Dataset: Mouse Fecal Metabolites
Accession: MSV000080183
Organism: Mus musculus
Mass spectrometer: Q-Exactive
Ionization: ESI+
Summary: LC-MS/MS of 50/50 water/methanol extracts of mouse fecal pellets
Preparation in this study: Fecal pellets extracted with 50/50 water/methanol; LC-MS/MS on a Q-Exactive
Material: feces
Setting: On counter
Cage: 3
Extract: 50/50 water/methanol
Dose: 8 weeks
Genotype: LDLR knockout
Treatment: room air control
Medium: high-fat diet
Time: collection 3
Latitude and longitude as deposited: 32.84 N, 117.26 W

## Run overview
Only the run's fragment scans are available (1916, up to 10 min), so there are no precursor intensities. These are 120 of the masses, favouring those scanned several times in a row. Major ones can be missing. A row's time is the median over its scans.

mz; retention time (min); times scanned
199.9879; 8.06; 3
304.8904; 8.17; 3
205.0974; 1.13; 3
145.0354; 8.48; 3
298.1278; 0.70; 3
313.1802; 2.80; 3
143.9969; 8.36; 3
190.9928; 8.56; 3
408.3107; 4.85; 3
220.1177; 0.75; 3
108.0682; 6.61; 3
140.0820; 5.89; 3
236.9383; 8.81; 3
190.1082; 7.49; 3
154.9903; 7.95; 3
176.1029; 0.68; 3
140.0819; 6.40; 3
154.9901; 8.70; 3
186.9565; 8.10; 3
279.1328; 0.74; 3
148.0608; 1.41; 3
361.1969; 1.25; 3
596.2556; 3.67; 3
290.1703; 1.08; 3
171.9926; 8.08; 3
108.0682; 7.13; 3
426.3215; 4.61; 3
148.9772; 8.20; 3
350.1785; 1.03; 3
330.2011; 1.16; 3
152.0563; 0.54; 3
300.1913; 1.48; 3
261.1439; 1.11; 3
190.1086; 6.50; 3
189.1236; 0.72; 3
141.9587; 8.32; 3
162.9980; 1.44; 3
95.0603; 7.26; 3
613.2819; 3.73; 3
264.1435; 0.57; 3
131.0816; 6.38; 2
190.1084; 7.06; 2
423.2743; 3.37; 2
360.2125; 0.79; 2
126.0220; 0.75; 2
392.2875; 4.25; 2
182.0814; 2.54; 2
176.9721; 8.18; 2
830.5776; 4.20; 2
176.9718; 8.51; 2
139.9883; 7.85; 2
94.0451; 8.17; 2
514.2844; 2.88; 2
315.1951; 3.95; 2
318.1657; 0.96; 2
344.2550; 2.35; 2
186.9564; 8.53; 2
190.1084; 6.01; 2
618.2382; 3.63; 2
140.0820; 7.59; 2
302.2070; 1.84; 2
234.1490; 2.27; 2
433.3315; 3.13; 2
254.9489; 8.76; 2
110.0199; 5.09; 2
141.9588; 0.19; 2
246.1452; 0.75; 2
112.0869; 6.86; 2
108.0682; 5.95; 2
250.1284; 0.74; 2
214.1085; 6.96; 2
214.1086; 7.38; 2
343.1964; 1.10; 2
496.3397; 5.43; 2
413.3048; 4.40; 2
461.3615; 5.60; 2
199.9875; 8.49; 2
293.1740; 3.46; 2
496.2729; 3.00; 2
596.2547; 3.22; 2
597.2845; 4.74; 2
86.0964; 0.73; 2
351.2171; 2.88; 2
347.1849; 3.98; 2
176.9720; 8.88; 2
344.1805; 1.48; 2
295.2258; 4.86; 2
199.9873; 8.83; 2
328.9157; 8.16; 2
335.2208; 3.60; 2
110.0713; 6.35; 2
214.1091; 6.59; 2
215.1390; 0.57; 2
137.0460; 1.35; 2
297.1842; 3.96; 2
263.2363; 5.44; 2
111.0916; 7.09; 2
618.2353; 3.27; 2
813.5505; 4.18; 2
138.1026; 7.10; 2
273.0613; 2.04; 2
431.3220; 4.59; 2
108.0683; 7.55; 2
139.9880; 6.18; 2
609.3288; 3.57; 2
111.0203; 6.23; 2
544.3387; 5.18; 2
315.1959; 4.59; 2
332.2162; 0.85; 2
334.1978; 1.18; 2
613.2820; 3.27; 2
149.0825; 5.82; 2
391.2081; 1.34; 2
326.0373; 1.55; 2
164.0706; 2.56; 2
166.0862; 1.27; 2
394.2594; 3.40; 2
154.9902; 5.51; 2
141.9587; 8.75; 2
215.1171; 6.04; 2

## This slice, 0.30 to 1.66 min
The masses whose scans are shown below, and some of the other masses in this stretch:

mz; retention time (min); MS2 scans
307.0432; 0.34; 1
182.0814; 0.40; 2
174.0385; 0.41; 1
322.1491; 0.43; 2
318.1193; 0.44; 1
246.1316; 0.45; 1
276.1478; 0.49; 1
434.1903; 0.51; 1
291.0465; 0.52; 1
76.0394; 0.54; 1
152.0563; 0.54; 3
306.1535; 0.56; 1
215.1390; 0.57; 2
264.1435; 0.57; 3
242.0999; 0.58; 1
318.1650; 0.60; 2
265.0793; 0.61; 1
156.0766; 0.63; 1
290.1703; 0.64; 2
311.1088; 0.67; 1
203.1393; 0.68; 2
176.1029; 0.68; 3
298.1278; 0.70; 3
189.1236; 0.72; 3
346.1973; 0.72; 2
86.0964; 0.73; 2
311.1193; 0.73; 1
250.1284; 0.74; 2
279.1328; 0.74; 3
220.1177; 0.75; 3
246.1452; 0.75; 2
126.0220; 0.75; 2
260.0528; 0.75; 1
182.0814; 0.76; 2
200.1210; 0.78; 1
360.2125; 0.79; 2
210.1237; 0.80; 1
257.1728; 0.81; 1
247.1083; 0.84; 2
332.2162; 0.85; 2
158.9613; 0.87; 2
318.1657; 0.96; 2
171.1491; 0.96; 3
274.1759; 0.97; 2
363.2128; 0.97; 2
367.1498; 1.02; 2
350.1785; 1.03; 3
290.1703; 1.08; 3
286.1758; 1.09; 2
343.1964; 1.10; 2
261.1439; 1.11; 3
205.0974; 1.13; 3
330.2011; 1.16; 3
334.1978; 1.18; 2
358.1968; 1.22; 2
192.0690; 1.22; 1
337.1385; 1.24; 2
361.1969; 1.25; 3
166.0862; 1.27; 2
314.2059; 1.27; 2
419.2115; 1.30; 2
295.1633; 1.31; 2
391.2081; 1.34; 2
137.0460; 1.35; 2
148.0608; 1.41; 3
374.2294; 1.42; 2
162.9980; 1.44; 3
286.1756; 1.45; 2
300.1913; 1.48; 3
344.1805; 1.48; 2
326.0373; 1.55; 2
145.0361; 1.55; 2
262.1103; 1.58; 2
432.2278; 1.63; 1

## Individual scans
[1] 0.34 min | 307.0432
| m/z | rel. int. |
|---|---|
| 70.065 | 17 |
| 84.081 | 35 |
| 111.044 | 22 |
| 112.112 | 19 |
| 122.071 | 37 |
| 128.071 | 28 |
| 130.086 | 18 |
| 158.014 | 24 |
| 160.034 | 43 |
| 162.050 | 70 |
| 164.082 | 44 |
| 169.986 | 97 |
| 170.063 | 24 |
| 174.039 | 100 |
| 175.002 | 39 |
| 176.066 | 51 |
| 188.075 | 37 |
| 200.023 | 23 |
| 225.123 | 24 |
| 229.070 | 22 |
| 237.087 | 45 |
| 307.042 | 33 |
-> Ranked ion formulas (unconfirmed): C8H12N4O7P+, score 0.09. Mass differences fit C5H8O4 to 175.002. By mass alone: 84.081 C5H10N+, 70.065 C4H8N+. Commonly read as 84.081 (lysine or pipecolate immonium), 70.065 (proline immonium), though other structures fit.

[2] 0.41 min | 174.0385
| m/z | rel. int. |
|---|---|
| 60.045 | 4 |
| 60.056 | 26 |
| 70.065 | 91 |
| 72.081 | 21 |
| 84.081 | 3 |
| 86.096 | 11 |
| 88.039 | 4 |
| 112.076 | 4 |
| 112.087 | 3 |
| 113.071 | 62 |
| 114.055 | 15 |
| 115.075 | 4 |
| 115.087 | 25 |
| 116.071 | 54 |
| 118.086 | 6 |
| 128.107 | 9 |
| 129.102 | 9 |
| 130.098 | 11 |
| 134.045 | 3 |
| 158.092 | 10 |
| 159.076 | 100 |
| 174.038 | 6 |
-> Ion formula C5H5N5NaO+; adduct and structure open. Another ion of the same compound would help confirm this. Much of the strong signal is not assigned to this ion.

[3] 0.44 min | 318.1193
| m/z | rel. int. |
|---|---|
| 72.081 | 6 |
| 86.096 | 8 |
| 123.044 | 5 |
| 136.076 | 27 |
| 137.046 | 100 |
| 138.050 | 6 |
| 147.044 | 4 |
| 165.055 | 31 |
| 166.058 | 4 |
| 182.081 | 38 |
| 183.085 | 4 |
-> By mass alone: 86.096 C5H12N+, 72.081 C4H10N+.

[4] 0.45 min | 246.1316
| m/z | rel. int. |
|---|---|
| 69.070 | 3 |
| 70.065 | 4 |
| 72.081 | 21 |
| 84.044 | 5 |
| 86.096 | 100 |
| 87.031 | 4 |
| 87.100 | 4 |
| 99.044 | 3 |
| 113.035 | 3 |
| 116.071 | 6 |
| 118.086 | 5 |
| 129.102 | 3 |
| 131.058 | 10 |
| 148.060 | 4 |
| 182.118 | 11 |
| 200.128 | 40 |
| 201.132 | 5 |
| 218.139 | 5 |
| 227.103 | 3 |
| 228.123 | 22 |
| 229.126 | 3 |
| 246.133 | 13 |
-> C11H20NO5+; most likely C11H19NO5 as [M+H]+. No structure assigned. (p = 0.86).
Fragment ions: 70.065: C4H8N+; 72.081: C4H10N+; 84.044: C4H6NO+; 86.096: C5H12N+; 116.071: C5H10NO2+; 118.086: C5H12NO2+; 182.118: C10H16NO2+ loss of CH2O2 + H2O; 200.128: C10H18NO3+ loss of CH2O2; 218.139: C10H20NO4+ loss of CO; 228.123: C11H18NO4+ loss of H2O; 246.133: C11H20NO5+ precursor

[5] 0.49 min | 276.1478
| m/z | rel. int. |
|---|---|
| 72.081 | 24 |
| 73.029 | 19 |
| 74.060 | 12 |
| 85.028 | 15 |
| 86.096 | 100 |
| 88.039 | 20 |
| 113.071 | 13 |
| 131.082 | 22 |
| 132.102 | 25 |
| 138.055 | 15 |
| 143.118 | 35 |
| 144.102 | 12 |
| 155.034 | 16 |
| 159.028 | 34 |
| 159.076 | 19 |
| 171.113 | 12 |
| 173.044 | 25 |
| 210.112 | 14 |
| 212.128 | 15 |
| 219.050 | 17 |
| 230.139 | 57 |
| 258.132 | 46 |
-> By mass alone: 113.071 C5H9N2O+, 88.039 C3H6NO2+, 86.096 C5H12N+, 85.028 C4H5O2+, 74.060 C3H8NO+, 73.029 C3H5O2+, 72.081 C4H10N+. Commonly read as 86.096 (leucine or isoleucine immonium), though other structures fit.

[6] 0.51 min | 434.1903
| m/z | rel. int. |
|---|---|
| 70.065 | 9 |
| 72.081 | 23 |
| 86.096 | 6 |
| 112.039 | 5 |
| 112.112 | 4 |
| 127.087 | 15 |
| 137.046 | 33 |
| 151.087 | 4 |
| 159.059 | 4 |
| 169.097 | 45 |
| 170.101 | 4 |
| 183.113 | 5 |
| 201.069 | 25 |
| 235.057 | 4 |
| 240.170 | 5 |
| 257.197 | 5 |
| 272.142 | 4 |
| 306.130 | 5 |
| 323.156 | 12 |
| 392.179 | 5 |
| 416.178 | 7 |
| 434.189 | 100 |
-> C17H32N5O4S2+; most likely C17H31N5O4S2 as [M+H]+. No structure assigned. A better scan would help confirm this. (p = 0.81).
Fragment ions: 70.065: C4H8N+; 72.081: C4H10N+; 86.096: C5H12N+; 112.039: C5H6NO2+; 112.112: C7H14N+; 127.087: C6H11N2O+; 151.087: C8H11N2O+; 159.059: C6H11N2OS+; 169.097: C8H13N2O2+; 183.113: C9H15N2O2+; 240.170: C12H22N3O2+; 257.197: C12H25N4O2+; 272.142: C12H22N3O2S+; 306.130: C12H24N3O2S2+; 323.156: C12H27N4O2S2+; 392.179: C15H30N5O3S2+ loss of C2H2O; 416.178: C17H30N5O3S2+ loss of H2O; 434.189: C17H32N5O4S2+ precursor

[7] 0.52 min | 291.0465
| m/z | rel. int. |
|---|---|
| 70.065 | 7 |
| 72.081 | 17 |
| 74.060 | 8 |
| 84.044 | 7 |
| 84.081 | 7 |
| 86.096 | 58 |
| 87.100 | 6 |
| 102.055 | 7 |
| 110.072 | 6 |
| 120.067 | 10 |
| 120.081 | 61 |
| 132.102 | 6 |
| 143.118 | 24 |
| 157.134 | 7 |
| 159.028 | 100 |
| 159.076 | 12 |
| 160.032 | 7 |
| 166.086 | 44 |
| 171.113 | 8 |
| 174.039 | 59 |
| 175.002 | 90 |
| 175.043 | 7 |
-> By mass alone: 102.055 C4H8NO2+, 86.096 C5H12N+, 84.081 C5H10N+, 84.044 C4H6NO+, 74.060 C3H8NO+, 72.081 C4H10N+, 70.065 C4H8N+. Commonly read as 86.096 (leucine or isoleucine immonium), though other structures fit.

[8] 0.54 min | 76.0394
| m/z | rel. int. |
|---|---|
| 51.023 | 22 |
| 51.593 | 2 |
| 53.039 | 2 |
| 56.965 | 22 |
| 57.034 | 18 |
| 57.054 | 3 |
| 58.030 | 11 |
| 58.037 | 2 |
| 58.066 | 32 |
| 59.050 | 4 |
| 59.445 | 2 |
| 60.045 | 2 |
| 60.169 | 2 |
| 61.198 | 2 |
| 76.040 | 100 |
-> Ion formula C2H6NO2+; adduct and structure open. May be an in-source fragment.

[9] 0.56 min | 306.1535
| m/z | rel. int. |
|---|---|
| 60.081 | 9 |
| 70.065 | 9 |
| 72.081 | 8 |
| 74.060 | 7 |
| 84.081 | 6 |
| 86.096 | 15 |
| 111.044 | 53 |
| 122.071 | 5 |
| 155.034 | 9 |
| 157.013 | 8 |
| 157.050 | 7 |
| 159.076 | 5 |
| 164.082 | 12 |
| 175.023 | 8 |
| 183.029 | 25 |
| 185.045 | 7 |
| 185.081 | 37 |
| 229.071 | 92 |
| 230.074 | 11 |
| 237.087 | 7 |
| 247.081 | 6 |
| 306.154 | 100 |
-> Best ion formula, uncertain: C13H24NO7+. A better scan would help confirm this. (p = 0.78).
Fragment ions: 60.081: C3H10N+; 70.065: C4H8N+; 72.081: C4H10N+; 74.060: C3H8NO+; 84.081: C5H10N+; 86.096: C5H12N+; 111.044: C6H7O2+; 155.034: C7H7O4+; 157.013: C6H5O5+; 157.050: C7H9O4+; 175.023: C6H7O6+; 185.081: C9H13O4+; 229.071: C10H13O6+; 247.081: C10H15O7+ loss of C3H9N; 306.154: C13H24NO7+ precursor

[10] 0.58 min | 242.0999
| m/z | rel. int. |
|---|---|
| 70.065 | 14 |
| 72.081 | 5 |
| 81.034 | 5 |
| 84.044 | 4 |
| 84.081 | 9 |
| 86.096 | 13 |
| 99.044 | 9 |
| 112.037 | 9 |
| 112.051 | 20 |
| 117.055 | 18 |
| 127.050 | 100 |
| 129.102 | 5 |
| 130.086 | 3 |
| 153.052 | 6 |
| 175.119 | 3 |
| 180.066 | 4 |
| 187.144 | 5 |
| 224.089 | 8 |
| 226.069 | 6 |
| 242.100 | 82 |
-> Ion formula C9H17NNaO5+; adduct and structure open.

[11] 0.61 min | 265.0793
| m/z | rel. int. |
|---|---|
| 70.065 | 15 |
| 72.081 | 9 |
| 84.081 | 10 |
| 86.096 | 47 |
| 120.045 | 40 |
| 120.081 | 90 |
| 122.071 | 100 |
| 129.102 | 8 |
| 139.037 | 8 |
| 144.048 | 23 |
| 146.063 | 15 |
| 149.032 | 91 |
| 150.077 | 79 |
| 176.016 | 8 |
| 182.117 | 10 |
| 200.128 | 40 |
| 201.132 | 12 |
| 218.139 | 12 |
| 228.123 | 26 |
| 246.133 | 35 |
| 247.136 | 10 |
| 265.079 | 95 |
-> Tentatively Thymidine, Cc1cn(C2CC(O)C(CO)O2)c(=O)[nH]c1=O (C10H14N2O5, [M+Na]+). (p = 0.56).
Ranked candidates for C10H14N2O5 [M+Na]+: Thymidine, Cc1cn(C2CC(O)C(CO)O2)c(=O)[nH]c1=O 56%; CC=C1C(=O)NC(=O)N1C1CC(O)C(CO)O1 5%; other 39%
Fragment ions: 70.065: C4H8N+; 72.081: C4H10N+; 84.081: C5H10N+; 86.096: C5H12N+; 120.045: C7H6NO+; 120.081: C8H10N+; 129.102: C6H13N2O+; 139.037: C5H8NaO3+; 149.032: C5H6N2NaO2+; 265.079: C10H14N2NaO5+ precursor

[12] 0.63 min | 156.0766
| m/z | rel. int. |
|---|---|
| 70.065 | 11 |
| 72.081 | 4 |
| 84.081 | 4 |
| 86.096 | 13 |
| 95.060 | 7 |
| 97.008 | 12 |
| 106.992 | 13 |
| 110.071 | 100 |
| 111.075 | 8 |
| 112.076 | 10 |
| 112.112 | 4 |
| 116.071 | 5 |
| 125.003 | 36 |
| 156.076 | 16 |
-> [M+H]+ of C6H9N3O2, probably histidine, NC(Cc1c[nH]cn1)C(=O)O. (p = 0.77). Class: Carboxylic acids and derivatives.
Ranked candidates for C6H9N3O2 [M+H]+: histidine, NC(Cc1c[nH]cn1)C(=O)O 77%; other 23%
Fragment ions: 70.065: C4H8N+ loss of C2H2N2O2; 95.060: C5H7N2+ loss of CH3NO2; 110.071: C5H8N3+ histidine immonium; 116.071: C5H10NO2+ loss of CN2; 156.076: C6H10N3O2+ precursor

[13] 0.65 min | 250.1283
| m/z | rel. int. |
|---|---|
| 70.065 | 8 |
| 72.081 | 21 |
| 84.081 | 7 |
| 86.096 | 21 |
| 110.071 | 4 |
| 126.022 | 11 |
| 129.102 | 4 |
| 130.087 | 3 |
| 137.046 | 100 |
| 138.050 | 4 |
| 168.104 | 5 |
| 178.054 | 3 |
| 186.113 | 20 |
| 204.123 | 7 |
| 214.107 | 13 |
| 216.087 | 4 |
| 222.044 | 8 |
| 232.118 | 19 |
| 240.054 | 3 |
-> C10H20NO6+; most likely C10H19NO6 as [M+H]+. No structure assigned. (p = 0.89).
Ranked candidates for C10H19NO6 [M+H]+: CC(C)C(NCC(=O)C(O)C(O)CO)C(=O)O 8%; Conagenin, CC(O)C(C)C(O)C(=O)NC(C)(CO)C(=O)O 5%; other 87%
Fragment ions: 70.065: C4H8N+; 72.081: C4H10N+; 84.081: C5H10N+; 86.096: C5H12N+; 137.046: C7H7NO2+•; 186.113: C9H16NO3+ loss of CH2O2 + H2O; 204.123: C9H18NO4+ loss of CH2O2; 214.107: C10H16NO4+ loss of 2 H2O; 232.118: C10H18NO5+ loss of H2O

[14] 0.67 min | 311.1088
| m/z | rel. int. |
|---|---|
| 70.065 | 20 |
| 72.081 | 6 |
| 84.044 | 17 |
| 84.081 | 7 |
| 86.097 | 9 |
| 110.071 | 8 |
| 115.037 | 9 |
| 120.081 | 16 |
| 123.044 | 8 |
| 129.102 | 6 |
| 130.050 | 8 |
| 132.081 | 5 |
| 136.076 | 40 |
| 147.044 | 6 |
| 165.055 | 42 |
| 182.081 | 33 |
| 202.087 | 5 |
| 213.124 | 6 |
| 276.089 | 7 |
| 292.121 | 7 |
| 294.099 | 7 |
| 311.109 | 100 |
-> By mass alone: 130.050 C5H8NO3+, 86.097 C5H12N+, 84.081 C5H10N+, 84.044 C4H6NO+, 72.081 C4H10N+, 70.065 C4H8N+. Commonly read as 86.097 (leucine or isoleucine immonium), 84.081 (lysine or pipecolate immonium), 84.044 (glutamate or glutamine fragment), though other structures fit.

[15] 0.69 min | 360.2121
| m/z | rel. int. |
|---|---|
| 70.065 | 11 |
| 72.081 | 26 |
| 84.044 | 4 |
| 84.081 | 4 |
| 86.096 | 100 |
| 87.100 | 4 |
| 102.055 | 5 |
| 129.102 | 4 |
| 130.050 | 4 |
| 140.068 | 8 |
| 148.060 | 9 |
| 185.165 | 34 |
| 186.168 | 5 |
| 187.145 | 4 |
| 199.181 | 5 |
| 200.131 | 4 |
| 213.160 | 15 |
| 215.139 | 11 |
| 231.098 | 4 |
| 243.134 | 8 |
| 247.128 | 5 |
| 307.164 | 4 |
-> Tentatively Leu-Val-Glu, CC(C)CC(N)C(=O)NC(C(=O)NC(CCC(=O)O)C(=O)O)C(C)C or a related isomer (C16H29N3O6, [M+H]+). (p = 0.51). Class: Polypeptides.
Ranked candidates for C16H29N3O6 [M+H]+: Leu-Val-Glu, CC(C)CC(N)C(=O)NC(C(=O)NC(CCC(=O)O)C(=O)O)C(C)C 8%; Val-Leu-Glu, CC(C)CC(NC(=O)C(N)C(C)C)C(=O)NC(CCC(=O)O)C(=O)O 6%; other 86%
Fragment ions: 70.065: C4H8N+; 72.081: C4H10N+; 84.044: C4H6NO+; 86.096: C5H12N+; 102.055: C4H8NO2+; 148.060: C5H10NO4+; 185.165: C10H21N2O+; 199.181: C11H23N2O+; 213.160: C11H21N2O2+; 215.139: C10H19N2O3+; 243.134: C11H19N2O4+; 247.128: C10H19N2O5+; 307.164: C16H23N2O4+ loss of 2 H2O + NH3

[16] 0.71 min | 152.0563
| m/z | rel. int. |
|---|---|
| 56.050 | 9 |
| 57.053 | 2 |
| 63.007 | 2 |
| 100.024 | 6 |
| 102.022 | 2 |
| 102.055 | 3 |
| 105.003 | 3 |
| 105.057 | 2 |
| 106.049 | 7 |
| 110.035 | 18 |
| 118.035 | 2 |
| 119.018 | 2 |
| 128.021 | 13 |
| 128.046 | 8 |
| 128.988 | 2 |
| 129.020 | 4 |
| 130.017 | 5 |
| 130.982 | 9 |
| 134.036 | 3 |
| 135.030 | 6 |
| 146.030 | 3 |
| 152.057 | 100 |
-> Ion formula C5H6N5O+; adduct and structure open.

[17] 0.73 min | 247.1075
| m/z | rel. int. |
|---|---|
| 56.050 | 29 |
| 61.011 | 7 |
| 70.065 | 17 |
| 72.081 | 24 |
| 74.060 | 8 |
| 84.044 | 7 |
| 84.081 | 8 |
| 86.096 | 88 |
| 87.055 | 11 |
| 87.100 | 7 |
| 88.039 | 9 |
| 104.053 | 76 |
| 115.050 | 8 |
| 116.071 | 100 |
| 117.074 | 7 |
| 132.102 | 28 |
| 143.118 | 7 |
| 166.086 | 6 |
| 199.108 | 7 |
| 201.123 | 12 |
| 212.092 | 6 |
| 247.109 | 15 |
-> By mass alone: 88.039 C3H6NO2+, 87.055 C3H7N2O+, 84.081 C5H10N+, 84.044 C4H6NO+, 74.060 C3H8NO+, 72.081 C4H10N+, 70.065 C4H8N+, 56.050 C3H6N+. Commonly read as 70.065 (proline immonium), though other structures fit.

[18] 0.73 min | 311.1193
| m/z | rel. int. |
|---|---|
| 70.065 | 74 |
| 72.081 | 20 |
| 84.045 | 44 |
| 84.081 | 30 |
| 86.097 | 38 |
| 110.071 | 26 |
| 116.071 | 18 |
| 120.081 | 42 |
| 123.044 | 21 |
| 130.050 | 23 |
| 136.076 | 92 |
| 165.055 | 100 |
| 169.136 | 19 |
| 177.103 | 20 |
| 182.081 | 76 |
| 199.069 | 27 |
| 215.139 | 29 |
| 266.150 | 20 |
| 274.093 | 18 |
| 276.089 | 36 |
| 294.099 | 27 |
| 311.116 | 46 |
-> Best ion formula, uncertain: C12H20N2NaO6+. Another ion of the same compound would help confirm this. (p = 0.57).
Fragment ions: 70.065: C4H8N+; 72.081: C4H10N+; 84.045: C4H6NO+; 84.081: C5H10N+; 86.097: C5H12N+; 116.071: C5H10NO2+; 120.081: C8H10N+; 123.044: C7H7O2+; 130.050: C5H8NO3+; 136.076: C8H10NO+; 165.055: C9H9O3+; 177.103: C10H13N2O+; 182.081: C9H12NO3+; 199.069: C6H12N2NaO4+; 215.139: C10H19N2O3+ loss of C2HNaO3

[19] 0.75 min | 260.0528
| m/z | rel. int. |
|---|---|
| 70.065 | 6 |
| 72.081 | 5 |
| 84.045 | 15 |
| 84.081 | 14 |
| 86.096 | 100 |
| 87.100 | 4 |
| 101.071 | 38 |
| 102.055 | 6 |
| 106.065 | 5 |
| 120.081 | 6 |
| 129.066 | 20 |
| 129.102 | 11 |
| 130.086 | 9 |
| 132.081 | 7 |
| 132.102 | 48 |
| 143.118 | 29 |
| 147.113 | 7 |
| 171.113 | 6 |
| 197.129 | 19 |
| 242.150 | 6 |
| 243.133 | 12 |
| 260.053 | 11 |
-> By mass alone: 132.081 C9H10N+, 120.081 C8H10N+, 106.065 C7H8N+, 102.055 C4H8NO2+, 101.071 C4H9N2O+, 84.045 C4H6NO+, 72.081 C4H10N+, 70.065 C4H8N+. Commonly read as 84.045 (glutamate or glutamine fragment), though other structures fit.

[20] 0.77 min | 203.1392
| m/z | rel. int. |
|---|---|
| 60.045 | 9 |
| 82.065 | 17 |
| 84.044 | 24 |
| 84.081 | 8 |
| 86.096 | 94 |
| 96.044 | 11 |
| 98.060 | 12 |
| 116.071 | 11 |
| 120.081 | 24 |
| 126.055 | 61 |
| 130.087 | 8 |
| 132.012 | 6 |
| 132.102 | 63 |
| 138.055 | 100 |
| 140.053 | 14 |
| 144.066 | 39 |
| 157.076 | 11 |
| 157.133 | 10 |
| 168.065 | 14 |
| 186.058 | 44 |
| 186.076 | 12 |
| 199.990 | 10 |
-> C9H19N2O3+; most likely C9H18N2O3 as [M+H]+. No structure assigned. (p = 0.98). Class: Carboxylic acids and derivatives.
Ranked candidates for C9H18N2O3 [M+H]+: Ala-Ile, CCC(C)C(NC(=O)C(C)N)C(=O)O 7%; Ala-Leu, CC(C)CC(NC(=O)C(C)N)C(=O)O 6%; other 87%
Fragment ions: 60.045: C2H6NO+; 82.065: C5H8N+; 84.044: C4H6NO+; 84.081: C5H10N+; 86.096: C5H12N+; 96.044: C5H6NO+; 98.060: C5H8NO+; 116.071: C5H10NO2+ loss of C4H9NO; 120.081: C8H10N+; 126.055: C6H8NO2+; 130.087: C6H12NO2+ loss of C3H7NO; 132.102: C6H14NO2+ loss of C3H5NO; 144.066: C6H10NO3+ loss of C3H9N; 157.133: C8H17N2O+ loss of CH2O2

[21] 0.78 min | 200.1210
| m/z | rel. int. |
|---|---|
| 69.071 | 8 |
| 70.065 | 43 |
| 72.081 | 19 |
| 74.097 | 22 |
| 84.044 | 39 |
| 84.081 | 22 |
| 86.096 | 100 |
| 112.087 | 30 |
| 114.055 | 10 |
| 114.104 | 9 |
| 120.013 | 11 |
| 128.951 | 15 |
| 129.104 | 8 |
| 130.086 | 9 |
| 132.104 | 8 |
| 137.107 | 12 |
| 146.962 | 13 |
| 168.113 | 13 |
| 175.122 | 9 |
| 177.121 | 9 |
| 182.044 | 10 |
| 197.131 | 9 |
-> By mass alone: 137.107 C8H13N2+, 86.096 C5H12N+, 84.081 C5H10N+, 74.097 C4H12N+, 72.081 C4H10N+, 70.065 C4H8N+, 69.071 C5H9+. Commonly read as 86.096 (leucine or isoleucine immonium), 84.081 (lysine or pipecolate immonium), 70.065 (proline immonium), though other structures fit.

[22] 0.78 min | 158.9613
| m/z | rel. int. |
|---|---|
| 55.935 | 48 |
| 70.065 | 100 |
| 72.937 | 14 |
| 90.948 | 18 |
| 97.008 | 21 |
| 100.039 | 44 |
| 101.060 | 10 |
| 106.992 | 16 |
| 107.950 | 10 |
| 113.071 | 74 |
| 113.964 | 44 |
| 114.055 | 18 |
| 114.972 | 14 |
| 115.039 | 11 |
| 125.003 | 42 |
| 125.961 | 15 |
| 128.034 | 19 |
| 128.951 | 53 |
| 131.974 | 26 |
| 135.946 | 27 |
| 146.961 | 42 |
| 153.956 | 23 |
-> Likely salt cluster ion. (p = 0.97)

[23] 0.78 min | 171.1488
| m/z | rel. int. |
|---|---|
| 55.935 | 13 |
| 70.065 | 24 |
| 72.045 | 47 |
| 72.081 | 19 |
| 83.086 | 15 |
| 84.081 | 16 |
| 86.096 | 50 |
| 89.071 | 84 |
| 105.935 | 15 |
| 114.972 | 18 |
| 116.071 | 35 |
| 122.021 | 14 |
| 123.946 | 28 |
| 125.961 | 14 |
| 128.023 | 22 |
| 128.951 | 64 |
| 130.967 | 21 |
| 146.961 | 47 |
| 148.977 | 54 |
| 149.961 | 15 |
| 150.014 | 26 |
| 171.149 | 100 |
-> C9H19N2O+; most likely C9H18N2O as [M+H]+. No structure assigned. Much of the strong signal is not assigned to this ion.

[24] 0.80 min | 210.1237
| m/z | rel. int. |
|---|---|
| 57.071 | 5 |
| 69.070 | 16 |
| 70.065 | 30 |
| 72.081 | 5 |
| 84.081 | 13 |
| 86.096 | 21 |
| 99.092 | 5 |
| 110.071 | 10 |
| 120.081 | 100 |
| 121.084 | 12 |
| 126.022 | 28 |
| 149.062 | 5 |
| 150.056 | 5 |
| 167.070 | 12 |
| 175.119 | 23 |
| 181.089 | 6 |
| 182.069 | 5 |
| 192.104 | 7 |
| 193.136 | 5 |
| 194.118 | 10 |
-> Best ion formula, uncertain: C10H16N3O2+. This spectrum alone may not be enough to confirm it. (p = 0.52).
Fragment ions: 57.071: C4H9+; 69.070: C5H9+; 70.065: C4H8N+; 72.081: C4H10N+; 84.081: C5H10N+; 86.096: C5H12N+; 99.092: C5H11N2+; 110.071: C5H8N3+; 120.081: C8H10N+ loss of C2H6N2O2

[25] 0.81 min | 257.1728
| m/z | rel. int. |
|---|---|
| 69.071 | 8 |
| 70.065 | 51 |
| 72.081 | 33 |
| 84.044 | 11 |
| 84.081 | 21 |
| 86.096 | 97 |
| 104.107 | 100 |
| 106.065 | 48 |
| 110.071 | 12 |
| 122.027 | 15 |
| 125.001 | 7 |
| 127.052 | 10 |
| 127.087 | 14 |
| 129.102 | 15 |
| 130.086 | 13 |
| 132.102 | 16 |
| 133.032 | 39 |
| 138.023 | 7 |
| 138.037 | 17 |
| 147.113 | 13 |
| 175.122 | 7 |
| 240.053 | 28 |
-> By mass alone: 106.065 C7H8N+, 104.107 C5H14NO+, 86.096 C5H12N+, 84.081 C5H10N+, 72.081 C4H10N+, 70.065 C4H8N+. Commonly read as 104.107 (choline), 84.081 (lysine or pipecolate immonium), 70.065 (proline immonium), though other structures fit.

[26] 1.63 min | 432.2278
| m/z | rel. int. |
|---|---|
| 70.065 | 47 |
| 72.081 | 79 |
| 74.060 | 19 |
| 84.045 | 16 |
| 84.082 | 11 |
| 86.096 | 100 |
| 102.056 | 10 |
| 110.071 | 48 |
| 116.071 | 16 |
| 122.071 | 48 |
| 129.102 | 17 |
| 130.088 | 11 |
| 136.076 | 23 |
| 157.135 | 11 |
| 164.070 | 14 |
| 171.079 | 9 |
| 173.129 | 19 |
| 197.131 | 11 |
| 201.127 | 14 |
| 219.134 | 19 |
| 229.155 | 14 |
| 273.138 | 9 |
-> Ranked ion formulas (unconfirmed): C26H30N3O3+, score 0.32. By mass alone: 116.071 C5H10NO2+, 102.056 C4H8NO2+, 86.096 C5H12N+, 84.082 C5H10N+, 84.045 C4H6NO+, 74.060 C3H8NO+, 72.081 C4H10N+, 70.065 C4H8N+. Commonly read as 86.096 (leucine or isoleucine immonium), 84.045 (glutamate or glutamine fragment), 70.065 (proline immonium), though other structures fit.

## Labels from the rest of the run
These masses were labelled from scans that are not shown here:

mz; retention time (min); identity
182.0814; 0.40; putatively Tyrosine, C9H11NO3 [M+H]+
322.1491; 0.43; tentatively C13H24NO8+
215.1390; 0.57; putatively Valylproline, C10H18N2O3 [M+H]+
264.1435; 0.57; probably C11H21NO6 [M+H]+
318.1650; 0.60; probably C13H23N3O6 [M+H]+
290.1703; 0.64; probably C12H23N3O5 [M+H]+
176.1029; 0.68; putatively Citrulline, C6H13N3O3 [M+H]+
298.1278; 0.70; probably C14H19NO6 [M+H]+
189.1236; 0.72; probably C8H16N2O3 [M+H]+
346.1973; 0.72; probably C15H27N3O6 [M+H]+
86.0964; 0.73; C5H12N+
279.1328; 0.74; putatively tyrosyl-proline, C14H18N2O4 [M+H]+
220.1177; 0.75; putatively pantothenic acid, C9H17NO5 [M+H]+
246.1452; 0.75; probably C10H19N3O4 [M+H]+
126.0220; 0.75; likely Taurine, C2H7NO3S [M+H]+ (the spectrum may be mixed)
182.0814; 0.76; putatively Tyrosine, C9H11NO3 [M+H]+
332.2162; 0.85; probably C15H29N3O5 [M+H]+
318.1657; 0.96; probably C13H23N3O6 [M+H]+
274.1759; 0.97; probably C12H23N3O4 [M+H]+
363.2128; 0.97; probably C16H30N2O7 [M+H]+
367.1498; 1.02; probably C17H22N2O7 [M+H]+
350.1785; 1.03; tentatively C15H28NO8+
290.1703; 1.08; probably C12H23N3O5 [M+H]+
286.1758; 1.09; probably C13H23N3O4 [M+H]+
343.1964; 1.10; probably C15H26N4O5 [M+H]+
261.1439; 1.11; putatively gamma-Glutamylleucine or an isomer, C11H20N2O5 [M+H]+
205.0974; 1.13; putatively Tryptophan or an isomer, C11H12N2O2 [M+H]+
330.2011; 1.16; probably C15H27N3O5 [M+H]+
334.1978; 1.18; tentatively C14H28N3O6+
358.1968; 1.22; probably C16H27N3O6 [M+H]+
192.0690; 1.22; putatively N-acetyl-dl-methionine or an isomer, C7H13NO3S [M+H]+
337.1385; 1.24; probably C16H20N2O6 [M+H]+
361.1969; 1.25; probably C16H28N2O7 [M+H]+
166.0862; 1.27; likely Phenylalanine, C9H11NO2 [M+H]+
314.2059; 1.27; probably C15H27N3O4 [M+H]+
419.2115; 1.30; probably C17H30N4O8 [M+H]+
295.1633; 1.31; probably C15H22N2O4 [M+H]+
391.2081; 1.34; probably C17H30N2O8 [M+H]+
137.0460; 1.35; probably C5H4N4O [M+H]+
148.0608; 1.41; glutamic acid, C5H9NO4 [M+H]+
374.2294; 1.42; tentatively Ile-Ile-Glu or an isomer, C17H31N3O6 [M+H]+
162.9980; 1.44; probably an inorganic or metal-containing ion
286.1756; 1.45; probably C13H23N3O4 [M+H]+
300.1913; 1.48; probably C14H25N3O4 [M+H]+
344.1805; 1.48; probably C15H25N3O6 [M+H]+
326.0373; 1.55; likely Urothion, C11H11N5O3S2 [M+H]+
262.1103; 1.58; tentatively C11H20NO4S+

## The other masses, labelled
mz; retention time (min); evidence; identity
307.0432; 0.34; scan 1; unknown
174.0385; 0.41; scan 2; probably C5H5N5NaO+ (the spectrum may be mixed)
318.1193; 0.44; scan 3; unknown
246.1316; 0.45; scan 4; probably C11H19NO5 [M+H]+
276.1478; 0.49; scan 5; unknown
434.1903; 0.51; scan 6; probably C17H31N5O4S2 [M+H]+
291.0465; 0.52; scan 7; unknown
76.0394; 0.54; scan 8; probably C2H6NO2+
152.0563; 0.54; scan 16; probably C5H6N5O+
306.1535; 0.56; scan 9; tentatively C13H24NO7+
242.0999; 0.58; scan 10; probably C9H17NNaO5+
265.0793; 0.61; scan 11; tentatively Thymidine, C10H14N2O5 [M+Na]+
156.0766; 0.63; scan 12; likely histidine, C6H9N3O2 [M+H]+
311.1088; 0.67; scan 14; unknown
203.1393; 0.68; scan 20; probably C9H18N2O3 [M+H]+
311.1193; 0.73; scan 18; tentatively C12H20N2NaO6+
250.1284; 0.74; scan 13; probably C10H19NO6 [M+H]+
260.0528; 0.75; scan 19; unknown
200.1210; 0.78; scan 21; unknown
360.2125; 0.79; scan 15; tentatively Leu-Val-Glu or an isomer, C16H29N3O6 [M+H]+
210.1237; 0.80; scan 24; tentatively C10H16N3O2+
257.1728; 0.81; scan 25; unknown
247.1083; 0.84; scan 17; unknown
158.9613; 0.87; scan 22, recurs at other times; probably a salt cluster ion (perhaps background, or a peak's tail)
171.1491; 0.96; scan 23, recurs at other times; probably C9H18N2O [M+H]+ (the spectrum may be mixed) (perhaps background, or a peak's tail)
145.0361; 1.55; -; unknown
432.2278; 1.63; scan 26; unknown